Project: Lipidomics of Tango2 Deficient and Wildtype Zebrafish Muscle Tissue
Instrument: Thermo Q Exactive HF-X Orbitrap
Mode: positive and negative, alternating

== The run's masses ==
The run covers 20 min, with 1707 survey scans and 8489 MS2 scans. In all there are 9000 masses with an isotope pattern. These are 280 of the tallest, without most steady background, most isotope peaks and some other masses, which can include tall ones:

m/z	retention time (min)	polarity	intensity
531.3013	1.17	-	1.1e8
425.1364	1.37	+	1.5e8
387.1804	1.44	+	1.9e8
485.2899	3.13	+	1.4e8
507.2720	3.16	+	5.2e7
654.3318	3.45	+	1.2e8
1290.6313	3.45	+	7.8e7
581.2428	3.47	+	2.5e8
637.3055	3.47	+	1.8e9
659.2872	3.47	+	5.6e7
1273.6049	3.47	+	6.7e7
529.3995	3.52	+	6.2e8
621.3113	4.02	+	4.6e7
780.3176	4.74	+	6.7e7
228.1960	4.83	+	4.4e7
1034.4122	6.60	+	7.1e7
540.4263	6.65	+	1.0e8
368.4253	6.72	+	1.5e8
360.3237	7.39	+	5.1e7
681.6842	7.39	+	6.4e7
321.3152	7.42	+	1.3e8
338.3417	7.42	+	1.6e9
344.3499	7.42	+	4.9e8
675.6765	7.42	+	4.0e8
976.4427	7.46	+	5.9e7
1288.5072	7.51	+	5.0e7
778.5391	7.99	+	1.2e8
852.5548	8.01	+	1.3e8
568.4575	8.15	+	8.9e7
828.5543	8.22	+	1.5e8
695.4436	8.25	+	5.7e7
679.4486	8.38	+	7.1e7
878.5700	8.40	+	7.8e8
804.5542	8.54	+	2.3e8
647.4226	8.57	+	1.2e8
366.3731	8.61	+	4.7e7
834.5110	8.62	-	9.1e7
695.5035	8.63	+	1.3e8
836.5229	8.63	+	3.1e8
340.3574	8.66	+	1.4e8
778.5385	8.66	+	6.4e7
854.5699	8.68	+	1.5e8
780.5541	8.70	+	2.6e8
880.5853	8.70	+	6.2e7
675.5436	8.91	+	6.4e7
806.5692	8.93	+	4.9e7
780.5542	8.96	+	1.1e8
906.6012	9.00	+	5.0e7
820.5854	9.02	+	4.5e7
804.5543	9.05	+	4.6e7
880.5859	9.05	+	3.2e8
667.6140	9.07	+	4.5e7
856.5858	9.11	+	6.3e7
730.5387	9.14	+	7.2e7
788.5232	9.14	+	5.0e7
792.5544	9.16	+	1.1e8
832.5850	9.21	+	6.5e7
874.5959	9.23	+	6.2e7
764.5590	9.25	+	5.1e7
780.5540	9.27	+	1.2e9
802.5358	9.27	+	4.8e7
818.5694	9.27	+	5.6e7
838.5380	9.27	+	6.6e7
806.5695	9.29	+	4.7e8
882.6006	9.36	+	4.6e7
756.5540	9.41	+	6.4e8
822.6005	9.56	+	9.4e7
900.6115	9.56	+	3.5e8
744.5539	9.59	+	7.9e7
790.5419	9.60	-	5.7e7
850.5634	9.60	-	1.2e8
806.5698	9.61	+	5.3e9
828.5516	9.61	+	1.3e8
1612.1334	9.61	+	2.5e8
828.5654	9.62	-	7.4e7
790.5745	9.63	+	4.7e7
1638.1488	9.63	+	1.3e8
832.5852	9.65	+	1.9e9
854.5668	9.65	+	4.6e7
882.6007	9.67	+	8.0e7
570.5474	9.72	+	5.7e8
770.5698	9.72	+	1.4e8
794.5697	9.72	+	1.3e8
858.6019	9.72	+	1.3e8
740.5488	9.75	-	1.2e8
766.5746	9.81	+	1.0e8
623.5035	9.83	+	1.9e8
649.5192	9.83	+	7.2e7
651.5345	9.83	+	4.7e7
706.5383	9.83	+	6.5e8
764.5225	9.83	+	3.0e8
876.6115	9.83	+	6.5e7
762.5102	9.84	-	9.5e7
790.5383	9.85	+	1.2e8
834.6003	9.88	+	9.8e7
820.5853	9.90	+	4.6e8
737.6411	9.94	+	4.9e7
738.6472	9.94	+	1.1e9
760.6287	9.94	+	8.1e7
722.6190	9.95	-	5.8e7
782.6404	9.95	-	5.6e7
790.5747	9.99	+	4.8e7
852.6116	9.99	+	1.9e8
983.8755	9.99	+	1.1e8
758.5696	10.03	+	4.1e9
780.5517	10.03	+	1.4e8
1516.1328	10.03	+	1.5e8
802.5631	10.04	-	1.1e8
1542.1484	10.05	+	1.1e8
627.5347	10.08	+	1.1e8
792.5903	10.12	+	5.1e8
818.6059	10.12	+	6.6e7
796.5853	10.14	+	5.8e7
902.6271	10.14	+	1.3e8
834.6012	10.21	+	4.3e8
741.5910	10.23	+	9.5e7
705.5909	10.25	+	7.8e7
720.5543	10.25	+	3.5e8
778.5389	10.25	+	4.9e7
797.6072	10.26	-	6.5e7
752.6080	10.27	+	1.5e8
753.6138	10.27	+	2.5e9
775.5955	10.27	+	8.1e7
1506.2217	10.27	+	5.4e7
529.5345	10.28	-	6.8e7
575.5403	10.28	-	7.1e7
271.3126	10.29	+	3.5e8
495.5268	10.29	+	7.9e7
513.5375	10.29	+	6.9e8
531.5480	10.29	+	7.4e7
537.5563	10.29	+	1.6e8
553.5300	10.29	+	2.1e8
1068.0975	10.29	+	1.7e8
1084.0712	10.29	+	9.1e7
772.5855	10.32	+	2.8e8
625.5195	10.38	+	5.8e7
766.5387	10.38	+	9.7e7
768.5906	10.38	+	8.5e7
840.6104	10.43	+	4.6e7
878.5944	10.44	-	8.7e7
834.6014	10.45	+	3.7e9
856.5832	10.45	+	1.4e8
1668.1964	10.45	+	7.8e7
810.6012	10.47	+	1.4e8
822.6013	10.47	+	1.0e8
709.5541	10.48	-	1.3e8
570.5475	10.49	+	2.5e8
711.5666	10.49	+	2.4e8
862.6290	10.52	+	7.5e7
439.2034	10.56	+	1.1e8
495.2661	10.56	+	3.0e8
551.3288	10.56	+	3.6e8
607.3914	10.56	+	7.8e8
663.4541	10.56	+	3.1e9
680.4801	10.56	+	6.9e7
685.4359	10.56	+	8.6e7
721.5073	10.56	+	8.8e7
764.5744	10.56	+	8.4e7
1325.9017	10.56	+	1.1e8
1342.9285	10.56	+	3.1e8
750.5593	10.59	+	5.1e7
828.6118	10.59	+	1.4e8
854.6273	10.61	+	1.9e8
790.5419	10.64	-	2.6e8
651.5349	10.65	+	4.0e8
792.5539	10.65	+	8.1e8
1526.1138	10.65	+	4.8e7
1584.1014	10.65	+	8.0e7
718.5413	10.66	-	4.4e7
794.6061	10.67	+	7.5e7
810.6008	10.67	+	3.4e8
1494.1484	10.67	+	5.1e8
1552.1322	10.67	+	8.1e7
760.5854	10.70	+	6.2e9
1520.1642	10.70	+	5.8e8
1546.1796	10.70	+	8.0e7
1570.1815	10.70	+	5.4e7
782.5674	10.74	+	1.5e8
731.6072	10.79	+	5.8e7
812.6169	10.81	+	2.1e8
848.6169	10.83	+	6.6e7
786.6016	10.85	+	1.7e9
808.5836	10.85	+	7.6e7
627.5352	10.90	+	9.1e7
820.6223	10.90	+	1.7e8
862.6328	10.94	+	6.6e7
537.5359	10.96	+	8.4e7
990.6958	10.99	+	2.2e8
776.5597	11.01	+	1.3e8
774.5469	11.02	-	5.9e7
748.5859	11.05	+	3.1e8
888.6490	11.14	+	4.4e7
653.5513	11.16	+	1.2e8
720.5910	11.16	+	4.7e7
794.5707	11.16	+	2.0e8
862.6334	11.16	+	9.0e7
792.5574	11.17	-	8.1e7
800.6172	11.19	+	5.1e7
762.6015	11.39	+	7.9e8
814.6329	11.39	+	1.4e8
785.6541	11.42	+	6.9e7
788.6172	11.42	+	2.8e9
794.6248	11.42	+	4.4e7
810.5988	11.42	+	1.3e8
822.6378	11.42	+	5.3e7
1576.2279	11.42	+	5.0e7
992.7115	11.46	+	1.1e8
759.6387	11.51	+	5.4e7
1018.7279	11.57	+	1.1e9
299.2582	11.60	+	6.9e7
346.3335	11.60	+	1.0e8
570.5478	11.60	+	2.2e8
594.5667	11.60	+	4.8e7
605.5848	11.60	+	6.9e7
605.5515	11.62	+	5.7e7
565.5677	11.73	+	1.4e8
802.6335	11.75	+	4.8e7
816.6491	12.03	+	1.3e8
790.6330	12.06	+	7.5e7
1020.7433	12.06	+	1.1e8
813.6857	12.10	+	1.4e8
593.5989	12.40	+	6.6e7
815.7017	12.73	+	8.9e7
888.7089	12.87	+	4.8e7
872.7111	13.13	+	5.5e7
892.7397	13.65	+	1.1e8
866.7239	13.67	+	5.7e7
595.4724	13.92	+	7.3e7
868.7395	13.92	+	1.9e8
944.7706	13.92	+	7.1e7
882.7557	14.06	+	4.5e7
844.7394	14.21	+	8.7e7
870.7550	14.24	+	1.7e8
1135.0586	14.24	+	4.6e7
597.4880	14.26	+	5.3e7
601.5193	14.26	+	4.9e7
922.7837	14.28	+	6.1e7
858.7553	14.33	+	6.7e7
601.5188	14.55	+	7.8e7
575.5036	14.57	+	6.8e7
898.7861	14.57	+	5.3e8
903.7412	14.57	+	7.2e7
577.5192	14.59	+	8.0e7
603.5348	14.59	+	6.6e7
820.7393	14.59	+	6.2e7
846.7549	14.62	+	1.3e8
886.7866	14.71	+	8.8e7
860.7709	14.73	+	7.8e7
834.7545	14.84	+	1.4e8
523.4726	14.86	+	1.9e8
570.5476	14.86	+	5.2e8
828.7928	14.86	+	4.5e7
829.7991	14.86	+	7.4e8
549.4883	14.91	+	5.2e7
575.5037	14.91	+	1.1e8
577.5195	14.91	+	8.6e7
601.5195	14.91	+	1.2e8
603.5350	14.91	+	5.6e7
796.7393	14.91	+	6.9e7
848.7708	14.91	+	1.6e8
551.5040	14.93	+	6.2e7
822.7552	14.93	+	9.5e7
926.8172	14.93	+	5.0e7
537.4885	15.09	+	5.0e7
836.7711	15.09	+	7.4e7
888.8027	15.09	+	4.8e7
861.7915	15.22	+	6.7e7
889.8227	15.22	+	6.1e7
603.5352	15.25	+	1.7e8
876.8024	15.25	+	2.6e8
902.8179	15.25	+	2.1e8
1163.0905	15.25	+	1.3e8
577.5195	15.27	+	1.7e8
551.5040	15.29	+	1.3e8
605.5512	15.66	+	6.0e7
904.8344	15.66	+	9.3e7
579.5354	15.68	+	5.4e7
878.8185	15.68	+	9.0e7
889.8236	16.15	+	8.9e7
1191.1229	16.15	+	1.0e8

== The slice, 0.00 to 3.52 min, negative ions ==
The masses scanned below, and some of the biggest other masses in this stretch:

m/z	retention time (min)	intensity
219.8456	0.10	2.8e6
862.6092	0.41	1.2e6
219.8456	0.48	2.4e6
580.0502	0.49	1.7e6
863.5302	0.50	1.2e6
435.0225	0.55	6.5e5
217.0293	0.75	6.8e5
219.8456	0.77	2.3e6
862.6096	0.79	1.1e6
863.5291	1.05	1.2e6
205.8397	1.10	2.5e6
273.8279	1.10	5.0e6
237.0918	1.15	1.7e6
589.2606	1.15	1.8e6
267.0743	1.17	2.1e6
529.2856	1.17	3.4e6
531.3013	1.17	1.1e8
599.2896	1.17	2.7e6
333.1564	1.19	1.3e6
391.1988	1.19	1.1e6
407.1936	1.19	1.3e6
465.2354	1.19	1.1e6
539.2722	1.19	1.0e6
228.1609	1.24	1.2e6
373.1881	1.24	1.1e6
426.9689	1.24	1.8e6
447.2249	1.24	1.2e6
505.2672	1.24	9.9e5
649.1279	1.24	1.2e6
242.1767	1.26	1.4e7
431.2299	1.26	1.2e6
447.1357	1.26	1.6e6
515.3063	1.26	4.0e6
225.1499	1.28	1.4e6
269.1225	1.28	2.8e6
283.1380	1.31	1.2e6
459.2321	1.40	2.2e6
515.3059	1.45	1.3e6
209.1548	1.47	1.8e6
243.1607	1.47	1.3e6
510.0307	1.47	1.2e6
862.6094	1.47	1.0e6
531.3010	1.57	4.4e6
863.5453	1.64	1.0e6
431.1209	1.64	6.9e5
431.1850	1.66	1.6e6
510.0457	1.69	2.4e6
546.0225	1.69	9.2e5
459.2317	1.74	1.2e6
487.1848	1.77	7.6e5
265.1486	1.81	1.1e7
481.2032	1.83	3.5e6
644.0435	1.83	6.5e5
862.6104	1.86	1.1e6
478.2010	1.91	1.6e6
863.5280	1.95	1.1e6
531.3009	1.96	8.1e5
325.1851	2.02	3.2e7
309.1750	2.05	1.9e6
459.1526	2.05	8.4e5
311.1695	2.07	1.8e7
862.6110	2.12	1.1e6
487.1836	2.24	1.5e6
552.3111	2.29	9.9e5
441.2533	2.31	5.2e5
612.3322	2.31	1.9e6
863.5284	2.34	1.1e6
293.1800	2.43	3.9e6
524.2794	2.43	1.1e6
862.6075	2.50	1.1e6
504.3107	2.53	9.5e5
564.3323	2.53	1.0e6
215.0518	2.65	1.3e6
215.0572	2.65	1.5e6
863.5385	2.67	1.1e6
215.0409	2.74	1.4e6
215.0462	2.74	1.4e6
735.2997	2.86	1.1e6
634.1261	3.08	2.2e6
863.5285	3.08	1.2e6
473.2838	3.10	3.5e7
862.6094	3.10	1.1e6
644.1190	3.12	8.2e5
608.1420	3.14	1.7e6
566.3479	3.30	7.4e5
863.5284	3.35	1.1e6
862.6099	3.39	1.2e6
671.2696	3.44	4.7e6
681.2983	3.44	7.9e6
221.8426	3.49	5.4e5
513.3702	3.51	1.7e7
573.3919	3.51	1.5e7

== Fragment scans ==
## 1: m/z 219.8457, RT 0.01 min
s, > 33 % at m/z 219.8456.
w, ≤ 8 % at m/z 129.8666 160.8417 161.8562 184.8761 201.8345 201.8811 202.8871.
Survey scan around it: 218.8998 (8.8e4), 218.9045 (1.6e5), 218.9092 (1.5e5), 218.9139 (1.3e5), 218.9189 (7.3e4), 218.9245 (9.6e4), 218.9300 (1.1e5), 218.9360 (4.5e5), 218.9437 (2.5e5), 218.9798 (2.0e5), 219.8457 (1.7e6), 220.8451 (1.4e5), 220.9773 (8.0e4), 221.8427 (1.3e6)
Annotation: Likely inorganic or metal-containing ion. Estimated probability 0.80.

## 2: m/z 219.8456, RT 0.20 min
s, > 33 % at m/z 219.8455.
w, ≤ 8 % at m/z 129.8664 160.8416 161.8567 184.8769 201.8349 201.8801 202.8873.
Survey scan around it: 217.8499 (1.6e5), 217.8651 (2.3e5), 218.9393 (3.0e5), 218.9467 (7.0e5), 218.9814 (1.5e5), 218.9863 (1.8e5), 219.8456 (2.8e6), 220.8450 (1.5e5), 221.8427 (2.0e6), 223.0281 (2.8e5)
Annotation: Likely inorganic or metal-containing ion. Estimated probability 0.80.

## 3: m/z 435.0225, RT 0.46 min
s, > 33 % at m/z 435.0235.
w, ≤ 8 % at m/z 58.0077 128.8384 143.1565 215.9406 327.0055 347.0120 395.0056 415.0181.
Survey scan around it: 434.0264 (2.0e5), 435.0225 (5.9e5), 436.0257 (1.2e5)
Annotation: Precursor loses HF to 415.0181. Small ions: 143.1565 C8H19N2-.

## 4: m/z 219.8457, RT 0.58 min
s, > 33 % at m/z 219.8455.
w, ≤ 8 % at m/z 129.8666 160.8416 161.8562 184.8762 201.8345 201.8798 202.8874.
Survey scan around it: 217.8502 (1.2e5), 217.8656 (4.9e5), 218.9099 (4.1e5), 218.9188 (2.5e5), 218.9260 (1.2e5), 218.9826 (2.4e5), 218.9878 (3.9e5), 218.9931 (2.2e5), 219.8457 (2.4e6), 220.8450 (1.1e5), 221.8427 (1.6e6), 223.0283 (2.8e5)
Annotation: Likely inorganic or metal-containing ion. Estimated probability 0.80.

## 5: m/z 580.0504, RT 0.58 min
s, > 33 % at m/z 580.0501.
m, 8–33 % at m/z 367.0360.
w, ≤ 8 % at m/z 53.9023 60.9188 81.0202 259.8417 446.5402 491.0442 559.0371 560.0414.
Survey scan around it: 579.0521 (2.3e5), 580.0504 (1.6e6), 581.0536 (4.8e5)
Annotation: Unknown.

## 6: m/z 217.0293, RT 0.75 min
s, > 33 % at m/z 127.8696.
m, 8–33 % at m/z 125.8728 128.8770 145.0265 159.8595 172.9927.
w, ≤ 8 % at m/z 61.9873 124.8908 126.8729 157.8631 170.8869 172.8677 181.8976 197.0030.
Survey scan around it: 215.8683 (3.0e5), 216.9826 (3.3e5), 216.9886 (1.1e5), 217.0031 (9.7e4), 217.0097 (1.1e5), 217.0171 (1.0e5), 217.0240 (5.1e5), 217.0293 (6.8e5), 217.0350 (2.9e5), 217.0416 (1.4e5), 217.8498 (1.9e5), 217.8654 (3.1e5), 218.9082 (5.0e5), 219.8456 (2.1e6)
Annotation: Likely inorganic or metal-containing ion. Estimated probability 0.65. The spectrum may be mixed.

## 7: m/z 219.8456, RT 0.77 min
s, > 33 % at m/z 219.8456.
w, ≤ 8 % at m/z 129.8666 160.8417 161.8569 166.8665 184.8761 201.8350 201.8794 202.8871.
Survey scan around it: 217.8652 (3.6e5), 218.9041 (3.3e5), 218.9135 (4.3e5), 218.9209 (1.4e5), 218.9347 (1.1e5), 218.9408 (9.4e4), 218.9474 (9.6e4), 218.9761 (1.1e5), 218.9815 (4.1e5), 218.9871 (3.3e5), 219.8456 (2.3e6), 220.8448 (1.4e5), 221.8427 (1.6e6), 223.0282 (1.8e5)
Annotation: Likely inorganic or metal-containing ion. Estimated probability 0.80.

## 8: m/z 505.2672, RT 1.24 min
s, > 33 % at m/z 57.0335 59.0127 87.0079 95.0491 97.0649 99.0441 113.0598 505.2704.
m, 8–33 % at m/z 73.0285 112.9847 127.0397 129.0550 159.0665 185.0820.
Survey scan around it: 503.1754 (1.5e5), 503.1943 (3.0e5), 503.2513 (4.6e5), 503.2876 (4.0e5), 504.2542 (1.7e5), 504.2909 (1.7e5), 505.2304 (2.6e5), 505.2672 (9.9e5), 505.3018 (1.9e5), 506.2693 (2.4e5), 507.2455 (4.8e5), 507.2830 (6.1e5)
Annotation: Tentative formulas, best first: C25H37N4O7- 0.23.

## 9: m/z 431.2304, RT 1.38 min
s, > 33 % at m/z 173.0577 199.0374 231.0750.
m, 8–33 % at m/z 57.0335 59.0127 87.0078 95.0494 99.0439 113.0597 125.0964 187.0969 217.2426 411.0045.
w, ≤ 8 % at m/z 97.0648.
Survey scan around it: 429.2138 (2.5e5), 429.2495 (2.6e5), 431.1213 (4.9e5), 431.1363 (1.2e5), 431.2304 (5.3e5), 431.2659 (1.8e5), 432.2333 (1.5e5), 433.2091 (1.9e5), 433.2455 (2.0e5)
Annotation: Small ions: 173.0577 C6H9N2O4-. Tentative formulas, best first: C22H31N4O5- 0.37. The spectrum may be mixed.

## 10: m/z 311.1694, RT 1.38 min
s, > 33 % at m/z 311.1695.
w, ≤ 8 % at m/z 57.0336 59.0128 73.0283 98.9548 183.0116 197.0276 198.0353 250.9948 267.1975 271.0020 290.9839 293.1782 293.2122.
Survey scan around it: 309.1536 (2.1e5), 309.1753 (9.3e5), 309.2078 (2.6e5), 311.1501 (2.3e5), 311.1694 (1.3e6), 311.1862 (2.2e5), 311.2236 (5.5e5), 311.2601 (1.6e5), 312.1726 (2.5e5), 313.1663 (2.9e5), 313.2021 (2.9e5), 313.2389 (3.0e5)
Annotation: C17H27O3S-; most likely C17H28O3S as [M-H]-. No structure assigned.

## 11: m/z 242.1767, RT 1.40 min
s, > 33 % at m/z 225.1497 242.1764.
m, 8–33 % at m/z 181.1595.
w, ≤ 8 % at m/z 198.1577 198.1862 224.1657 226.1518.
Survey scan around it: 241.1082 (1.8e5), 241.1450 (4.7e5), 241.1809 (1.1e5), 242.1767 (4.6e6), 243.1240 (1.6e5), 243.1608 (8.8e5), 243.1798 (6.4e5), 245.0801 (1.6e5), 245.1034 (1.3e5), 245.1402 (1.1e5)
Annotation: C13H24NO3-; most likely C13H25NO3 as [M-H]-. No structure assigned. Estimated probability 1.00. Likely class: Fatty Acyls.
Fragment ions: m/z 198.1862 C12H24NO-; m/z 224.1657 C13H22NO2-; m/z 225.1497 C13H21O3-; m/z 242.1764 precursor
Possible structures for C13H25NO3 [M-H]- (probability): 13-amino-13-oxotridecanoic acid, NC(=O)CCCCCCCCCCCC(=O)O (in silico), p=17%; not listed, p=83%

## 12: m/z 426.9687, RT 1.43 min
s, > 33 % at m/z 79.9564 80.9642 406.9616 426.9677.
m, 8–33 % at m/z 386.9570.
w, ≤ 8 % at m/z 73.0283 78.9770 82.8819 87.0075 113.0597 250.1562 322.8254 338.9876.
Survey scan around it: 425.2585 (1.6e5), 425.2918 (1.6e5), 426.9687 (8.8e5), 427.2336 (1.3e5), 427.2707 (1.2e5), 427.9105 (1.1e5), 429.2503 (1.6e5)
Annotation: Likely inorganic or metal-containing ion. Estimated probability 0.80.

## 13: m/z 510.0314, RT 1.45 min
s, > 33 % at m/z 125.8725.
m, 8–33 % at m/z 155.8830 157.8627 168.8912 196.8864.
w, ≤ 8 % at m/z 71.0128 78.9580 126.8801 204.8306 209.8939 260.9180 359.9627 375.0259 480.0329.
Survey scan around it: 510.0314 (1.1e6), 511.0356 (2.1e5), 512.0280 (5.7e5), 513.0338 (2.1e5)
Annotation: Likely inorganic or metal-containing ion. Estimated probability 0.65.

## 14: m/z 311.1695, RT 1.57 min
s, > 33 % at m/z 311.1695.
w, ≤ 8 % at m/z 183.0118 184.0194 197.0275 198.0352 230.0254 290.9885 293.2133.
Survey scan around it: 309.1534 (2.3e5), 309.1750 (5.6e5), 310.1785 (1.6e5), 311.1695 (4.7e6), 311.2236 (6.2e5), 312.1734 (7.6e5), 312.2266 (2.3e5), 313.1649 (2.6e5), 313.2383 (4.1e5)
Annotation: The ion is C17H27O3S-. This scan alone may not settle the call.

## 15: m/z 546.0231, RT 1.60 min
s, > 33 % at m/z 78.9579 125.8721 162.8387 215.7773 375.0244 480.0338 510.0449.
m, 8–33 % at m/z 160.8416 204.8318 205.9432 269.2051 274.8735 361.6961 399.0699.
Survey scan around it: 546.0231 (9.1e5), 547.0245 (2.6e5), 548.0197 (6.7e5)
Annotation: Likely inorganic or metal-containing ion. Estimated probability 0.65.

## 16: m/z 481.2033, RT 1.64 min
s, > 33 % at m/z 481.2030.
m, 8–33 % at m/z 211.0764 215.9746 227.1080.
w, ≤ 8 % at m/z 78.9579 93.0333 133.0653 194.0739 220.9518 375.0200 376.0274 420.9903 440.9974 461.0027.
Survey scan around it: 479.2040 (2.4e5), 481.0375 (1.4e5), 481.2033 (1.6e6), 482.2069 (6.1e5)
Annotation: The ion is C31H29O5-.

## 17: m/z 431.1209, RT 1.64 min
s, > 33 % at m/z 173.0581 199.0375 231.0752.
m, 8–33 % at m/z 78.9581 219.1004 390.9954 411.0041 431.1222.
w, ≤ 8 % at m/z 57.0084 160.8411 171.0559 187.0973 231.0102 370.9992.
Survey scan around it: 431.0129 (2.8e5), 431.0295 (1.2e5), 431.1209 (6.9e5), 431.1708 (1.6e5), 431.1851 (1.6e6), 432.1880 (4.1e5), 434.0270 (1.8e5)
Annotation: Tentative formulas, best first: C19H19N4O8- 0.31. The spectrum may be mixed.

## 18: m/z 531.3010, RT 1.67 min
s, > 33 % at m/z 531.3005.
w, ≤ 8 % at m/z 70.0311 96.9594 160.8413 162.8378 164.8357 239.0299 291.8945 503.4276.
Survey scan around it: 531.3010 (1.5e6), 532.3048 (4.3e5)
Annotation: Ion formula probably C27H47O8S-.

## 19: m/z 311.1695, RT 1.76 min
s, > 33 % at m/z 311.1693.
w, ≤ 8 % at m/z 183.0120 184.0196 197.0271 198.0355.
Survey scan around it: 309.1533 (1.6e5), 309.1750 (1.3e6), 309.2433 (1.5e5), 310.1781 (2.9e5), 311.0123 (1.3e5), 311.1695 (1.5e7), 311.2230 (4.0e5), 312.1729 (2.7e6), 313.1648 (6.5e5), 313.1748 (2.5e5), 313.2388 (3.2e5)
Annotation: C17H27O3S-; most likely C17H28O3S as [M-H]-. No structure assigned. Estimated probability 0.93. Likely class: Benzene and substituted derivatives. This scan alone may not settle the call.
Fragment ions: m/z 183.0120 C8H7O3S-; m/z 311.1693 precursor
Possible structures for C17H28O3S [M-H]- (probability): 4-undecan-3-ylbenzenesulfonic acid, CCCCCCCCC(CC)c1ccc(S(=O)(=O)O)cc1, p=12%; 4-undecan-6-ylbenzenesulfonic acid, CCCCCC(CCCCC)c1ccc(S(=O)(=O)O)cc1, p=10%; C11-LAS, CCCCCCC(CCCC)c1ccc(S(=O)(=O)O)cc1, p=6%; 4-undecan-2-ylbenzenesulfonic acid, CCCCCCCCCC(C)c1ccc(S(=O)(=O)O)cc1, p=6%; not listed, p=66%

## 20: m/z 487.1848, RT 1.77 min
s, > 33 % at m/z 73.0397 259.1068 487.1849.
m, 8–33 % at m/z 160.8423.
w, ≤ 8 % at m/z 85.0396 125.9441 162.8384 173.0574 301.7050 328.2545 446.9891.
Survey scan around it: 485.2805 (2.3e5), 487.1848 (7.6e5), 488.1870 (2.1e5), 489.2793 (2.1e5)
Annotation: Small ions: 173.0574 C6H9N2O4-. Tentative formulas, best first: C24H23N8O4- 0.09.

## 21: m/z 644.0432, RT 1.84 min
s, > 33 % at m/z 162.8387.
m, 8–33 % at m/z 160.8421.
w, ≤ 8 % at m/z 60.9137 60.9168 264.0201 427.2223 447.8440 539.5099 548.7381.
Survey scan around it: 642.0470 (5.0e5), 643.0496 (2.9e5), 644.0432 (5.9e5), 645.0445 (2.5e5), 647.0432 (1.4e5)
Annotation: Likely inorganic or metal-containing ion. Estimated probability 0.65.

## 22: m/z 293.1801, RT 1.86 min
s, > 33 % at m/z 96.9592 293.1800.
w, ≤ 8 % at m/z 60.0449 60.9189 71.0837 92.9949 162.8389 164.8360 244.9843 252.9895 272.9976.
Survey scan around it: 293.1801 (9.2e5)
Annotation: C14H29O4S-; most likely C14H30O4S as [M-H]-. No structure assigned.

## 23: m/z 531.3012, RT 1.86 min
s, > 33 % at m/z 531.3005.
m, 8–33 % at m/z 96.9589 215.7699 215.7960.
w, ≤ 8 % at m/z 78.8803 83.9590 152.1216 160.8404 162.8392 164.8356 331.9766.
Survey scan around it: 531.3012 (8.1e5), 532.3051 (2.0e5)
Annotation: Ion formula probably C27H47O8S-.

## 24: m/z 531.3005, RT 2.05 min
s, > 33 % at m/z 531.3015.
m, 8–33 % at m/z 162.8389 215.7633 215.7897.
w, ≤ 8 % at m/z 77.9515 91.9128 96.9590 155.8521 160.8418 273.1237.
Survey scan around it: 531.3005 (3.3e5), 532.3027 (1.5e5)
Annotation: Ion formula probably C27H47O8S-. This scan alone may not settle the call.

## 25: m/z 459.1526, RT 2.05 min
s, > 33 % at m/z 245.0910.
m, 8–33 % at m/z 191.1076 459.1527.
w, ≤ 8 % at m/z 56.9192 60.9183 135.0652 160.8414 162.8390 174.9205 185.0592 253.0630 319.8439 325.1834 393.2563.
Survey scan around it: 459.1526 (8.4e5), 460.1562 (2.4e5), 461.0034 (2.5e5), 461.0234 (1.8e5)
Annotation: Tentative formulas, best first: C21H23N4O8- 0.36.

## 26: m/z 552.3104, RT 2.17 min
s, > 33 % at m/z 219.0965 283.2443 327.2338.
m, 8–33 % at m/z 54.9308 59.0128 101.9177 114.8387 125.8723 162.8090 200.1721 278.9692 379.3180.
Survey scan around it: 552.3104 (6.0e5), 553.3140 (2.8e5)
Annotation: Ion formula probably C29H47NO7P-. This ion alone may not settle the call.

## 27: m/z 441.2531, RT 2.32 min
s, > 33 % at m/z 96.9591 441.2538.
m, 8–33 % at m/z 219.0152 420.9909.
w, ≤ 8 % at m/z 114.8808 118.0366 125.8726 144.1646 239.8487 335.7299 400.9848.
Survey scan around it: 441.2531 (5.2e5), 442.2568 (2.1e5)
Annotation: The ion is C20H41O8S-. This scan alone may not settle the call.

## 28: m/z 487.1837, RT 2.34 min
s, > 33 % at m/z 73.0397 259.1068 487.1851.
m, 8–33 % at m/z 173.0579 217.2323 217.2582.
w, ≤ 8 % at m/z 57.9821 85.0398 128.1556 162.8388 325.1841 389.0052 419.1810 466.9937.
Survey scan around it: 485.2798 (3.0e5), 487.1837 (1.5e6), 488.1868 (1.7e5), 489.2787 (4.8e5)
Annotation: Small ions: 173.0579 C6H9N2O4-. Tentative formulas, best first: C22H25F2N8OS- 0.09.

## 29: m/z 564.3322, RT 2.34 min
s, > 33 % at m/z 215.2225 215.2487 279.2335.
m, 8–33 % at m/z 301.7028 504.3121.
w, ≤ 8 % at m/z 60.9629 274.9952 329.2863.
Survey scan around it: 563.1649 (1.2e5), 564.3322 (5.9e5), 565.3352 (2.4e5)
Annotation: [M+HCOO]- of LPC 18:2, C26H50NO7P (rule-based lipid annotation).
Fragment ions: m/z 279.2335 C18H31O2-; m/z 329.2863 C23H37O-; m/z 504.3121 C25H47NO7P-

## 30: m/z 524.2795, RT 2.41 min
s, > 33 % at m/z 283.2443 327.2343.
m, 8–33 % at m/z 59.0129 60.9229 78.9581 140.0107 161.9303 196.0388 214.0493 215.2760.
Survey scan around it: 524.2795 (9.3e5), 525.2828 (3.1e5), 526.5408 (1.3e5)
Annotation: Fragments are those of a lysophosphatidylethanolamine. Mass fits LPE 22:6, C27H44NO7P, as [M-H]-. Double-bond position and branching are not determined.
Fragment ions: m/z 196.0388 C5H11NO5P-; m/z 214.0493 C5H13NO6P-; m/z 283.2443 C21H31-; m/z 327.2343 C22H31O2-

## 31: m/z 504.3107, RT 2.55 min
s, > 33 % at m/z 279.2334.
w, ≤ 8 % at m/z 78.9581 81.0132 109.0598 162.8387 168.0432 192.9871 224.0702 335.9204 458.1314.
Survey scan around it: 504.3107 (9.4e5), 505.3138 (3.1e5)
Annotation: C25H47NO7P-; most likely C25H48NO7P as [M-H]-. No structure assigned. Estimated probability 0.99. Likely class: Glycerophospholipids.
Fragment ions: m/z 279.2334 C18H31O2-
Possible structures for C25H48NO7P [M-H]- (probability): CCCCCC=CCC=CCCCCCCCC(=O)OCC(O)COP(=O)(O)OCCN(C)C (in silico), p=13%; CCCCCC=CCC=CCCCCCCCC(=O)OC(CO)COP(=O)(O)OCCN(C)C, p=13%; not listed, p=74%

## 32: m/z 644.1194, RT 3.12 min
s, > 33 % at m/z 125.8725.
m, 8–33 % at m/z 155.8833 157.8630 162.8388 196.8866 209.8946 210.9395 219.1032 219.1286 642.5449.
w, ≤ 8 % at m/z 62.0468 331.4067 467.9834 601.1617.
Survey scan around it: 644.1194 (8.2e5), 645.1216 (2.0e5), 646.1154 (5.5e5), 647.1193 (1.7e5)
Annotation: Likely inorganic or metal-containing ion. Estimated probability 0.65.

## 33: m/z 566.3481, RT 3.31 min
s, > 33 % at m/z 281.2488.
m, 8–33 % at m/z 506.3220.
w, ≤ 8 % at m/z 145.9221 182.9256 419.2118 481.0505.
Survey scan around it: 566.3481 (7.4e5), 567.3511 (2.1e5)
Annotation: Probably LPC 18:1, C26H52NO7P, as [M+HCOO]-. Estimated probability 0.71.
Fragment ions: m/z 281.2488 C18H33O2-

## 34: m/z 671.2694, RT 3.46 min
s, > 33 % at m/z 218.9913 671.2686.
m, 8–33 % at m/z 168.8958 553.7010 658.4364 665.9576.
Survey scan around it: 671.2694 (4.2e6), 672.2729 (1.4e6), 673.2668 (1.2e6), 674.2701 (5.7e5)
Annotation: Tentative formulas, best first: C28H48O16P- 0.16.

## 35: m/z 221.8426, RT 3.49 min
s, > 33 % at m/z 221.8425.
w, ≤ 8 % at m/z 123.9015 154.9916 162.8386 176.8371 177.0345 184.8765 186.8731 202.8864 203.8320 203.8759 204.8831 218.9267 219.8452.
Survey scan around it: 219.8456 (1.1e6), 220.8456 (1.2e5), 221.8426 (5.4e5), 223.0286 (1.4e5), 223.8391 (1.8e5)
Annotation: Likely inorganic or metal-containing ion. Estimated probability 0.80.

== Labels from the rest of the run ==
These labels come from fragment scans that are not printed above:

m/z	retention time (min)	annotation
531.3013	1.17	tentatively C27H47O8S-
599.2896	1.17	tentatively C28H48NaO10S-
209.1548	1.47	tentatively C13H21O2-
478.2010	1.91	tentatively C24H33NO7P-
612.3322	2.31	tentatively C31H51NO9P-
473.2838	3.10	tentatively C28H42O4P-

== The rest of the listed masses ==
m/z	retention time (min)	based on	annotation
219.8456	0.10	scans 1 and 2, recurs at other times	probably an inorganic or metal-containing ion (perhaps background, or a peak's tail)
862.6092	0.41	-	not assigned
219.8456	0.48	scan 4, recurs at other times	probably an inorganic or metal-containing ion (perhaps background, or a peak's tail)
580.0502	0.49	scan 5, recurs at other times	not assigned (perhaps background, or a peak's tail)
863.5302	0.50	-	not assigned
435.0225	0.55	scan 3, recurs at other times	not assigned (perhaps background, or a peak's tail)
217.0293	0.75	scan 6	probably an inorganic or metal-containing ion
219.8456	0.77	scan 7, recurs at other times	probably an inorganic or metal-containing ion (perhaps background, or a peak's tail)
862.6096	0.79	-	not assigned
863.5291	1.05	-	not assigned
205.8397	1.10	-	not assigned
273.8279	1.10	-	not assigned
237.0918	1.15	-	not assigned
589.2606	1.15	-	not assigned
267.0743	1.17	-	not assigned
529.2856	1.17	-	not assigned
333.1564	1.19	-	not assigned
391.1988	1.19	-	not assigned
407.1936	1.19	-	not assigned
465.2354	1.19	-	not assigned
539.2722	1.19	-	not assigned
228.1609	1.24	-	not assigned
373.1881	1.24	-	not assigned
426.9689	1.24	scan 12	probably an inorganic or metal-containing ion
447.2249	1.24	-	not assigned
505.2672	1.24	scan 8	not assigned
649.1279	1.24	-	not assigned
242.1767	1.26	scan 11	probably C13H25NO3 [M-H]-
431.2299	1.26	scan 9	not assigned
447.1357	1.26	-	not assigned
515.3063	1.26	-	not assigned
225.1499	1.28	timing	probably an in-source fragment of the molecule that gives 242.1767 (C13H25NO3)
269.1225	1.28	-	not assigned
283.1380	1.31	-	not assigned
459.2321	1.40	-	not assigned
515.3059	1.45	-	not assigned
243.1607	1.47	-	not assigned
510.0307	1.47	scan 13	probably an inorganic or metal-containing ion
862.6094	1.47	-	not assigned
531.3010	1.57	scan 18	tentatively C27H47O8S-
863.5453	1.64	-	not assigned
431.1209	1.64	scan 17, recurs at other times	not assigned (perhaps background, or a peak's tail)
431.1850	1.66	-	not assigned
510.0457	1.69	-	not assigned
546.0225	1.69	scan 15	probably an inorganic or metal-containing ion
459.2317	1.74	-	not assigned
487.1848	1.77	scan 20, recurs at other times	not assigned (perhaps background, or a peak's tail)
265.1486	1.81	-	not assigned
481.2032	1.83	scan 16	probably C31H29O5-
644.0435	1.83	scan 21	probably an inorganic or metal-containing ion
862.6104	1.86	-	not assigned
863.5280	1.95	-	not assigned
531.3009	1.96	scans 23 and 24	tentatively C27H47O8S-
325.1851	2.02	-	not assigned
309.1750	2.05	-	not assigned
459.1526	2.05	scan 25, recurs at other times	not assigned (perhaps background, or a peak's tail)
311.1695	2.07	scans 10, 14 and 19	probably C17H28O3S [M-H]-
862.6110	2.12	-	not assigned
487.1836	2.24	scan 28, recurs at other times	not assigned (perhaps background, or a peak's tail)
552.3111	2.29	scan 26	tentatively C29H47NO7P-
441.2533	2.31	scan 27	probably C20H41O8S-
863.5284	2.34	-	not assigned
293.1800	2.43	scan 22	probably C14H30O4S [M-H]-
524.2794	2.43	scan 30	LPE 22:6, C27H44NO7P [M-H]-
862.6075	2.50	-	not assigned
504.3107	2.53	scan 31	probably C25H48NO7P [M-H]-
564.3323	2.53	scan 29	LPC 18:2, C26H50NO7P [M+HCOO]-
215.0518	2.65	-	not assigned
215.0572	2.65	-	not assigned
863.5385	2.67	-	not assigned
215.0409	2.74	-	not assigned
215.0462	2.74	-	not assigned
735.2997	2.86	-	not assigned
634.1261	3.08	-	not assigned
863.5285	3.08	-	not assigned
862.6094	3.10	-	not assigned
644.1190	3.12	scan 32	probably an inorganic or metal-containing ion
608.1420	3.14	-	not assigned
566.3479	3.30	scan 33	likely LPC 18:1, C26H52NO7P [M+HCOO]-
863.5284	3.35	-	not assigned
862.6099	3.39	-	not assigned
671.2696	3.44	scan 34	not assigned
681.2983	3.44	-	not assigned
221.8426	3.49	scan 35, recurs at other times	probably an inorganic or metal-containing ion (perhaps background, or a peak's tail)
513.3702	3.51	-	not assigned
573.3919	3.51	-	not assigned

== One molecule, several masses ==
- At 1.26 min, 2 masses probably come from one molecule, C13H25NO3: 242.1767 [M-H]- and 225.1499 fragment.